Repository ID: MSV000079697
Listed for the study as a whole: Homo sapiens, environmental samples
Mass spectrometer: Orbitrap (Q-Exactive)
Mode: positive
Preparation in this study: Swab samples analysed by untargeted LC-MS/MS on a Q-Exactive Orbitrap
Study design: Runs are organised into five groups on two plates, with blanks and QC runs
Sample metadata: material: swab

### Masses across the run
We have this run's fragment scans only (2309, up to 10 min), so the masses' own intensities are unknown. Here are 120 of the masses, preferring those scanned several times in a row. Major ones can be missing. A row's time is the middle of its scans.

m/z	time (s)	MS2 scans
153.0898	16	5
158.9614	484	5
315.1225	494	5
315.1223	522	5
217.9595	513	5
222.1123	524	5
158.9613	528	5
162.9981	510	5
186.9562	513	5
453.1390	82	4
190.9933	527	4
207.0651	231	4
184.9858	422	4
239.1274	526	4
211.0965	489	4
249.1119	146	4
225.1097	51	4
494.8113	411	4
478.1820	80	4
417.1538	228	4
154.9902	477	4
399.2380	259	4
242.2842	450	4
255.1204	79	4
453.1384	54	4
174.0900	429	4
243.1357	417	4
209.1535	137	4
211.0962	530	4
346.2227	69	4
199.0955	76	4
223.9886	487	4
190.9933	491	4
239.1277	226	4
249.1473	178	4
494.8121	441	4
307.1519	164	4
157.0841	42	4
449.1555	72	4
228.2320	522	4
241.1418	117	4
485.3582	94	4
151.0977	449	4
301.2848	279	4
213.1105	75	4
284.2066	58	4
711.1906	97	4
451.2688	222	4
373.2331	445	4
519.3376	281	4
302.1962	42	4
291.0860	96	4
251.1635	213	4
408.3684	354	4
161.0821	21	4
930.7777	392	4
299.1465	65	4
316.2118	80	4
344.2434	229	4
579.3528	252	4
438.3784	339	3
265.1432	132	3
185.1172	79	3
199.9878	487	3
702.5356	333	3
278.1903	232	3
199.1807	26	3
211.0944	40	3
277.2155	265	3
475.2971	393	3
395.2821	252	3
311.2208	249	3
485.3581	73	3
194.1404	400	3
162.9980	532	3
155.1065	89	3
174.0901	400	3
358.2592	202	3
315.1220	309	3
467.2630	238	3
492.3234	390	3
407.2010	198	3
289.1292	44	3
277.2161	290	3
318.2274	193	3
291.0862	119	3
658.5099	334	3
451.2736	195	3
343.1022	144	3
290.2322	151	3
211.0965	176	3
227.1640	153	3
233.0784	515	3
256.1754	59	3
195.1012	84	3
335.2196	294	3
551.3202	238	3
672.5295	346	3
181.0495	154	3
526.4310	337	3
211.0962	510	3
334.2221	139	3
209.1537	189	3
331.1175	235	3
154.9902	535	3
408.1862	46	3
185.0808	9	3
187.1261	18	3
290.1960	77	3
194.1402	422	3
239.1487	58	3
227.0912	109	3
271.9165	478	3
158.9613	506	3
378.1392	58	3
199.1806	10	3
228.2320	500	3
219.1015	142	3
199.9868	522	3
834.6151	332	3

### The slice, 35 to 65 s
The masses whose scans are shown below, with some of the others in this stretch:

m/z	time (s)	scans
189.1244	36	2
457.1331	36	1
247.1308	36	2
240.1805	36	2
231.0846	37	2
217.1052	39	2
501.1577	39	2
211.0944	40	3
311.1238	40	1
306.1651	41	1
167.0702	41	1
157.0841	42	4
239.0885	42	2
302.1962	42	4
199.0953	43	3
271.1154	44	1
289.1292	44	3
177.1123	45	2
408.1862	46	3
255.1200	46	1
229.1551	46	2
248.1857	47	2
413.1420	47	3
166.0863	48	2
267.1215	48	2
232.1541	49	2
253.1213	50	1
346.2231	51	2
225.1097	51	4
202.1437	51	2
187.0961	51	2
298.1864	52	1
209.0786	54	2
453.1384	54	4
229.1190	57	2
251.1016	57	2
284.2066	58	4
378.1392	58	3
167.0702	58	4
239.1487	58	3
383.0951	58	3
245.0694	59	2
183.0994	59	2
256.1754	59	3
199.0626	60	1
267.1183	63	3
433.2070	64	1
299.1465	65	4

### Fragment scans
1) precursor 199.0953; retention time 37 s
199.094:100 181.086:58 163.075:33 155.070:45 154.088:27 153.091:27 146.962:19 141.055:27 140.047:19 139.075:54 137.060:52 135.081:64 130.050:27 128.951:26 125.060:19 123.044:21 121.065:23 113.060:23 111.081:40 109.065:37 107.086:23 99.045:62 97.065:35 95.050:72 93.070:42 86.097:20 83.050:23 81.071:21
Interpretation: Losses from the precursor: H2O to 181.086, 2 H2O to 163.075, CH2O2 to 153.091, C2H4O2 to 139.075. Fragments with one fitting formula: 155.070 C8H11O3+, 141.055 C7H9O3+, 130.050 C5H8NO3+, 125.060 C7H9O2+, 123.044 C7H7O2+, 121.065 C8H9O+, 113.060 C6H9O2+, 111.081 C7H11O+, 109.065 C7H9O+, 107.086 C8H11+, 99.045 C5H7O2+, 97.065 C6H9O+, 95.050 C6H7O+, 93.070 C7H9+, 83.050 C5H7O+, 81.071 C6H9+. No formula scored well. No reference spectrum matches.

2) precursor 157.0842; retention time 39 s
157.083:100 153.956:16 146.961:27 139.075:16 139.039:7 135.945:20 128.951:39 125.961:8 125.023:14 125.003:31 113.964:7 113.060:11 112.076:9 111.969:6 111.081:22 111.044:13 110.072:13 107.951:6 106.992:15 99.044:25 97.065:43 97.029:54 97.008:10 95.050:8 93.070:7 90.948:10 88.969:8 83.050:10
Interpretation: Tentative composition C6H14NaO3+. The call may need more than this one scan.

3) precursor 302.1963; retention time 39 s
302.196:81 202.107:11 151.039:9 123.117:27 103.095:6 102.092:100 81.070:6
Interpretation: Tentative composition C15H28NO5+.
Structure candidates for C15H27NO5 [M+H]+, most likely first:
  CC1(C)CC(O)CC(C)(C)N1CCOC(=O)CCC(=O)O (41%)
  CC1(C)CC(OC(=O)CCC(=O)O)CC(C)(C)N1CCO (8%)
  something else (51%)
Peaks:
  81.070 C6H9+
  102.092 C5H12NO+
  123.117 C9H15+
  151.039 C8H7O3+
  202.107 C9H16NO4+
  302.196 C15H28NO5+ precursor

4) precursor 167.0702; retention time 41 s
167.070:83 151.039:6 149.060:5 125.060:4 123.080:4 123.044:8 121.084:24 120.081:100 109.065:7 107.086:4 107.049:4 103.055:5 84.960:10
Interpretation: Fragments with one fitting formula: 123.044 C7H7O2+, 109.065 C7H9O+. No formula scored well. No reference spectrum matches.

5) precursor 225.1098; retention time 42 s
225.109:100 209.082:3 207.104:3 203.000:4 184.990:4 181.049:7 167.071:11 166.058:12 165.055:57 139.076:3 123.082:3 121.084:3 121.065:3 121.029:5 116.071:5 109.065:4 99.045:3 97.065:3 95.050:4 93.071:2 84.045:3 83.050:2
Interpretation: Ion C10H18NaO4+, likely [M+Na]+ of C10H18O4; structure open.

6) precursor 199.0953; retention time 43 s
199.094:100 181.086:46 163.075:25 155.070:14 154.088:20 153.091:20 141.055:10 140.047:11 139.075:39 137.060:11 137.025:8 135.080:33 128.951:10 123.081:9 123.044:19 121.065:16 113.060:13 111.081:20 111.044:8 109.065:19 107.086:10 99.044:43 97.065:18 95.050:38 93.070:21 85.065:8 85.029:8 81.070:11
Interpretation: Losses from the precursor: H2O to 181.086, 2 H2O to 163.075, CH2O2 to 153.091, C2H4O2 to 139.075. Fragments with one fitting formula: 155.070 C8H11O3+, 141.055 C7H9O3+, 123.044 C7H7O2+, 121.065 C8H9O+, 113.060 C6H9O2+, 111.081 C7H11O+, 111.044 C6H7O2+, 109.065 C7H9O+, 107.086 C8H11+, 99.044 C5H7O2+, 97.065 C6H9O+, 95.050 C6H7O+, 93.070 C7H9+, 85.065 C5H9O+, 85.029 C4H5O2+, 81.070 C6H9+. No formula scored well. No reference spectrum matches.

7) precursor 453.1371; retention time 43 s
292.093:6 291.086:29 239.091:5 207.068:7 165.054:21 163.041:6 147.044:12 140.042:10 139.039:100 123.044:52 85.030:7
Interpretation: Tentatively Catechin 7-O-glucopyranoside, OCC1OC(Oc2cc(O)c3c(c2)OC(c2ccc(O)c(O)c2)C(O)C3)C(O)C(O)C1O or a related isomer (C21H24O11, [M+H]+). Likely class: Flavonoids.
Peaks:
  123.044 C7H7O2+
  139.039 C7H7O3+
  147.044 C9H7O2+
  165.054 C9H9O3+
  239.091 C12H15O5+
  291.086 C15H15O6+

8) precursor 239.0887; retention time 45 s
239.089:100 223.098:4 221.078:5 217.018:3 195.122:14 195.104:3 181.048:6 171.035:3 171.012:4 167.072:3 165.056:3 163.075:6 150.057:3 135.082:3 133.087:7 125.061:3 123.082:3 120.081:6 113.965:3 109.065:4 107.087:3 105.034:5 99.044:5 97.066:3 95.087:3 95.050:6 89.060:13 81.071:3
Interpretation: Losses from the precursor: H2O to 221.078. Fragments with one fitting formula: 120.081 C8H10N+, 109.065 C7H9O+, 99.044 C5H7O2+, 95.050 C6H7O+, 89.060 C4H9O2+. Possible markers: 120.081 (phenylalanine immonium), 89.060 (polyethylene glycol unit). No formula scored well. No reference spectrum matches.

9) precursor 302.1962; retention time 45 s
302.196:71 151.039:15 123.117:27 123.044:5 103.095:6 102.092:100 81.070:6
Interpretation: Tentatively CC1(C)CC(OC(=O)CCC(=O)O)CC(C)(C)N1CCO (C15H27NO5, [M+H]+).
Structure candidates for C15H27NO5 [M+H]+, most likely first:
  CC1(C)CC(OC(=O)CCC(=O)O)CC(C)(C)N1CCO (63%)
  CC1(C)CC(O)CC(C)(C)N1CCOC(=O)CCC(=O)O (5%)
  CCON1C(C)(C)CC(OC(=O)CCC(=O)O)CC1(C)C (4%)
  CC(O)N1C(C)(C)CC(OC(=O)CCC(=O)O)CC1(C)C (3%)
  something else (25%)
Peaks:
  81.070 C6H9+
  102.092 C5H12NO+
  123.044 C7H7O2+
  123.117 C9H15+
  151.039 C8H7O3+
  302.196 C15H28NO5+ precursor

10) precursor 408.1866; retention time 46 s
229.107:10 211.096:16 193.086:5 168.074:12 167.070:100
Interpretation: Tentatively COc1cc(CC(O)CO)cc(OC)c1OC1OC(CO)C(O)C(O)C1O or a related isomer (C17H26O10, [M+NH4]+).
Peaks:
  167.070 C9H11O3+
  193.086 C11H13O3+
  211.096 C11H15O4+
  229.107 C11H17O5+

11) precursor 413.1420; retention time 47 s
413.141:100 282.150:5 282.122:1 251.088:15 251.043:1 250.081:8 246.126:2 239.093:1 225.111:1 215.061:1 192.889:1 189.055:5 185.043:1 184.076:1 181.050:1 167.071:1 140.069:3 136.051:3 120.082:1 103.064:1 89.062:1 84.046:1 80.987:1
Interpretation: Appears at about the same time as scan 10, and together they fit one molecule, C17H26O10, as [M+NH4]+ there and [M+Na]+ here. Tentatively COc1cc(CC(O)CO)cc(OC)c1OC1OC(CO)C(O)C(O)C1O or a related isomer (C17H26O10, [M+Na]+).
Peaks:
  136.051 C8H8O2+•
  181.050 C9H9O4+
  189.055 C11H9O3+
  225.111 C12H17O4+
  246.126 C15H18O3+•
  250.081 C11H15NaO5+•
  251.088 C11H16NaO5+
  413.141 C17H26NaO10+ precursor

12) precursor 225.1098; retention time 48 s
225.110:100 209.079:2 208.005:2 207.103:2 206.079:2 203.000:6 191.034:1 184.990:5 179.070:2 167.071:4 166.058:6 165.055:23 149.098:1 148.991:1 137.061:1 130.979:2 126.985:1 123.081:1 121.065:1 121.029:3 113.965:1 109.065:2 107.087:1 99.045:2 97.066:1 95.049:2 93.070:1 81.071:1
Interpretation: Ion C10H18NaO4+, likely [M+Na]+ of C10H18O4; structure open.

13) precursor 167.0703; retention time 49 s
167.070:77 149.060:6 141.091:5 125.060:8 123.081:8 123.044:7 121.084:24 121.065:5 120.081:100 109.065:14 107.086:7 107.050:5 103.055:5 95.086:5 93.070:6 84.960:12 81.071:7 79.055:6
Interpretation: Fragments with one fitting formula: 125.060 C7H9O2+, 123.044 C7H7O2+, 109.065 C7H9O+, 107.086 C8H11+, 103.055 C8H7+, 93.070 C7H9+, 81.071 C6H9+, 79.055 C6H7+. No formula scored well. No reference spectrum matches.

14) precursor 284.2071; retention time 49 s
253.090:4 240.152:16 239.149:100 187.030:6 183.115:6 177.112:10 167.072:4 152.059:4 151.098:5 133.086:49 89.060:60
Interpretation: Ion C12H30NO6+, likely [M+NH4]+ of C12H26O6; structure open. This scan alone may not settle the call.
Peaks:
  89.060 C4H9O2+
  133.086 C6H13O3+
  239.149 C10H23O6+ loss of C2H7N

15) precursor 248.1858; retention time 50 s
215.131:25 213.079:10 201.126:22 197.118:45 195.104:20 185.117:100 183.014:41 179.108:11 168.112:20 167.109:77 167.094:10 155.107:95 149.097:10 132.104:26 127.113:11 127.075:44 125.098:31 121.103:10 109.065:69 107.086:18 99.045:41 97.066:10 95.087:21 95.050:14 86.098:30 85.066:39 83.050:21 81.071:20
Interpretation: Ion C12H26NO4+, likely [M+NH4]+ of C12H22O4; structure open.

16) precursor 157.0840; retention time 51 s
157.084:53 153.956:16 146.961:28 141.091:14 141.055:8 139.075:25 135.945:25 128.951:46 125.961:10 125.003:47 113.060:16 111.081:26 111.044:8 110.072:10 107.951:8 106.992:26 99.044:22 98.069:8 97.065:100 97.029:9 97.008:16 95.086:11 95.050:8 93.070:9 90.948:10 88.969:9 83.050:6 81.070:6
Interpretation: Tentative composition C6H14NaO3+. The call may need more than this one scan.

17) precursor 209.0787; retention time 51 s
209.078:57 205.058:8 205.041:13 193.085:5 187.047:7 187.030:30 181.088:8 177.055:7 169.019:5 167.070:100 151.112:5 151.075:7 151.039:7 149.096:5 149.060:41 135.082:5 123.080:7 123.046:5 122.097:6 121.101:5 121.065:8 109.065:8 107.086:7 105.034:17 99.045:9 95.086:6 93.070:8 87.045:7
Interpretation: Tentative composition C9H14NaO4+. This scan alone may not settle the call.
Peaks:
  87.045 C4H7O2+
  93.070 C7H9+
  95.086 C7H11+
  99.045 C5H7O2+
  105.034 C7H5O+
  107.086 C8H11+
  109.065 C7H9O+
  121.065 C8H9O+
  149.060 C9H9O2+
  151.075 C9H11O2+
  167.070 C9H11O3+
  209.078 C9H14NaO4+ precursor

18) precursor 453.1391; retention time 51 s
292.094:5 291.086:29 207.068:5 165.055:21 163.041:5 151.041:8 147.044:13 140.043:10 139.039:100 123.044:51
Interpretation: Tentatively Catechin 7-O-glucopyranoside, OCC1OC(Oc2cc(O)c3c(c2)OC(c2ccc(O)c(O)c2)C(O)C3)C(O)C(O)C1O or a related isomer (C21H24O11, [M+H]+). Likely class: Flavonoids.
Peaks:
  123.044 C7H7O2+
  139.039 C7H7O3+
  147.044 C9H7O2+
  165.055 C9H9O3+
  291.086 C15H15O6+

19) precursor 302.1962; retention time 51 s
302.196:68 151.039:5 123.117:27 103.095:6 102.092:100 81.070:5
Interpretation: Tentatively CC1(C)CC(OC(=O)CCC(=O)O)CC(C)(C)N1CCO (C15H27NO5, [M+H]+).
Structure candidates for C15H27NO5 [M+H]+, most likely first:
  CC1(C)CC(OC(=O)CCC(=O)O)CC(C)(C)N1CCO (66%)
  CC1(C)CC(O)CC(C)(C)N1CCOC(=O)CCC(=O)O (5%)
  CCON1C(C)(C)CC(OC(=O)CCC(=O)O)CC1(C)C (4%)
  CC(O)N1C(C)(C)CC(OC(=O)CCC(=O)O)CC1(C)C (3%)
  something else (22%)
Peaks:
  81.070 C6H9+
  102.092 C5H12NO+
  123.117 C9H15+
  151.039 C8H7O3+
  302.196 C15H28NO5+ precursor

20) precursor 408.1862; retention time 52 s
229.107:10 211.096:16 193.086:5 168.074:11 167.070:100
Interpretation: Tentatively COc1cc(CC(O)CO)cc(OC)c1OC1OC(CO)C(O)C(O)C1O or a related isomer (C17H26O10, [M+NH4]+).
Peaks:
  167.070 C9H11O3+
  193.086 C11H13O3+
  211.096 C11H15O4+
  229.107 C11H17O5+

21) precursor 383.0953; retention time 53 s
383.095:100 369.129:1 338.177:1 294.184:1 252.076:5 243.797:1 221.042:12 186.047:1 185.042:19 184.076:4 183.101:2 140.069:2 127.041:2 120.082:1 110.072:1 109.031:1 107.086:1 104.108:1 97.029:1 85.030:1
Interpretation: Ion C15H20NaO10+, likely [M+Na]+ of C15H20O10; structure open.
Structure candidates for C15H20O10 [M+Na]+, most likely first:
  Glucosyringic acid, COc1cc(C(=O)O)cc(OC)c1OC1OC(CO)C(O)C(O)C1O (8%)
  Benzoic acid + 1O, 2MeO, O-Hex, COc1cc(C(=O)OC2OC(CO)C(O)C(O)C2O)cc(OC)c1O (7%)
  something else (85%)
Peaks:
  107.086 C8H11+
  183.101 C10H15O3+
  185.042 C6H10NaO5+
  221.042 C9H10NaO5+
  383.095 C15H20NaO10+ precursor

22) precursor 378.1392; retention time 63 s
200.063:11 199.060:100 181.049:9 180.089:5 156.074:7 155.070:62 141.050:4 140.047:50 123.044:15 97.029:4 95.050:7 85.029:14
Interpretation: Appears at about the same time as scan 21, and the two masses fit one molecule, C15H20O10, as [M+Na]+ there and [M+NH4]+ here. [M+NH4]+ of C15H20O10: Glucosyringic acid, COc1cc(C(=O)O)cc(OC)c1OC1OC(CO)C(O)C(O)C1O, or an isomer much like it. Likely class: Tannins.
Structure candidates for C15H20O10 [M+NH4]+, most likely first:
  Glucosyringic acid, COc1cc(C(=O)O)cc(OC)c1OC1OC(CO)C(O)C(O)C1O (40%)
  Benzoic acid + 1O, 2MeO, O-Hex, COc1cc(C(=O)OC2OC(CO)C(O)C(O)C2O)cc(OC)c1O (12%)
  something else (48%)
Peaks:
  85.029 C4H5O2+
  95.050 C6H7O+
  97.029 C5H5O2+
  123.044 C7H7O2+
  140.047 C7H8O3+•
  155.070 C8H11O3+
  181.049 C9H9O4+
  199.060 C9H11O5+

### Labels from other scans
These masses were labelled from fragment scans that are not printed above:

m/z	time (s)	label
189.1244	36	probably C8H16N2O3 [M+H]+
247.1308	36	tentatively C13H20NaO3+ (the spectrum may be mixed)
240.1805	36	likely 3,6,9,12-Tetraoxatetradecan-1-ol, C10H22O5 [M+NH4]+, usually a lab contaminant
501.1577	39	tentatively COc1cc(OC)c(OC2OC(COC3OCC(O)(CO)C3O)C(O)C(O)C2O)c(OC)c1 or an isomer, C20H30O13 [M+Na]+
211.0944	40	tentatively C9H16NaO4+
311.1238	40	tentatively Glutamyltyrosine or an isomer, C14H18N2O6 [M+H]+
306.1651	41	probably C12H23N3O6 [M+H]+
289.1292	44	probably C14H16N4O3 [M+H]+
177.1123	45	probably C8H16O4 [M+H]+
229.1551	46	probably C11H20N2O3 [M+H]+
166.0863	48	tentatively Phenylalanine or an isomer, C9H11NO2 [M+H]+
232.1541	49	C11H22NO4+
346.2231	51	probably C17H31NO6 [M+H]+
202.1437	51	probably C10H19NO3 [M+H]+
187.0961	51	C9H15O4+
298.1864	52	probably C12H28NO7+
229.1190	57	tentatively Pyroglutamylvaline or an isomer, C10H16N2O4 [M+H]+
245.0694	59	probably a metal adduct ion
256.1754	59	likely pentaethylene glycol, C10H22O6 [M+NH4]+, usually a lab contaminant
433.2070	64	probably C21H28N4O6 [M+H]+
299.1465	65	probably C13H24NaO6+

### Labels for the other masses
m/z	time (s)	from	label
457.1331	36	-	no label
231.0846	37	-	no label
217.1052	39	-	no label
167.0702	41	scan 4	no label
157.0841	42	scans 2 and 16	tentatively C6H14NaO3+
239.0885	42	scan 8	no label
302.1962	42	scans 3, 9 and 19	tentatively CC1(C)CC(OC(=O)CCC(=O)O)CC(C)(C)N1CCO, C15H27NO5 [M+H]+, usually a lab contaminant
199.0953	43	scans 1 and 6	no label
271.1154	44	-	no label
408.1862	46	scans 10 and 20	tentatively COc1cc(CC(O)CO)cc(OC)c1OC1OC(CO)C(O)C(O)C1O or an isomer, C17H26O10 [M+NH4]+
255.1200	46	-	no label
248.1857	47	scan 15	probably C12H22O4 [M+NH4]+
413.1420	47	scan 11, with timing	probably [M+Na]+ of the molecule that gives 408.1862 (tentatively COc1cc(CC(O)CO)cc(OC)c1OC1OC(CO)C(O)C(O)C1O or an isomer)
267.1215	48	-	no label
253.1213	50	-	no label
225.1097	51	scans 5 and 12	probably C10H18O4 [M+Na]+
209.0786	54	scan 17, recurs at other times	tentatively C9H14NaO4+ (perhaps background, or a peak's tail)
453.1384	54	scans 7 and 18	tentatively Catechin 7-O-glucopyranoside or an isomer, C21H24O11 [M+H]+
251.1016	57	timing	probably [M+Na]+ of the molecule that gives 229.1190 (tentatively Pyroglutamylvaline or an isomer)
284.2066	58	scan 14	probably C12H26O6 [M+NH4]+
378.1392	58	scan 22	Glucosyringic acid or an isomer, C15H20O10 [M+NH4]+
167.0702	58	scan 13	no label
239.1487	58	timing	probably [M+H]+ of the molecule that gives 256.1754 (likely pentaethylene glycol), usually a lab contaminant
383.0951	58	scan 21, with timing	probably [M+Na]+ of the molecule that gives 378.1392 (Glucosyringic acid or an isomer)
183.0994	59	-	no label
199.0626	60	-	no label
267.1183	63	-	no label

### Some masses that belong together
- At 46 s, 2 masses probably come from one molecule, tentatively COc1cc(CC(O)CO)cc(OC)c1OC1OC(CO)C(O)C(O)C1O or an isomer (C17H26O10): 408.1862 [M+NH4]+ and 413.1420 [M+Na]+.
- At 57 s, 2 masses probably come from one molecule, tentatively Pyroglutamylvaline or an isomer (C10H16N2O4): 229.1190 [M+H]+ and 251.1016 [M+Na]+.
- At 58 s, 2 masses probably come from one molecule, Glucosyringic acid or an isomer (C15H20O10): 378.1392 [M+NH4]+ and 383.0951 [M+Na]+.
- At 59 s, 2 masses probably come from one molecule, likely pentaethylene glycol (C10H22O6), usually a lab contaminant: 256.1754 [M+NH4]+ and 239.1487 [M+H]+.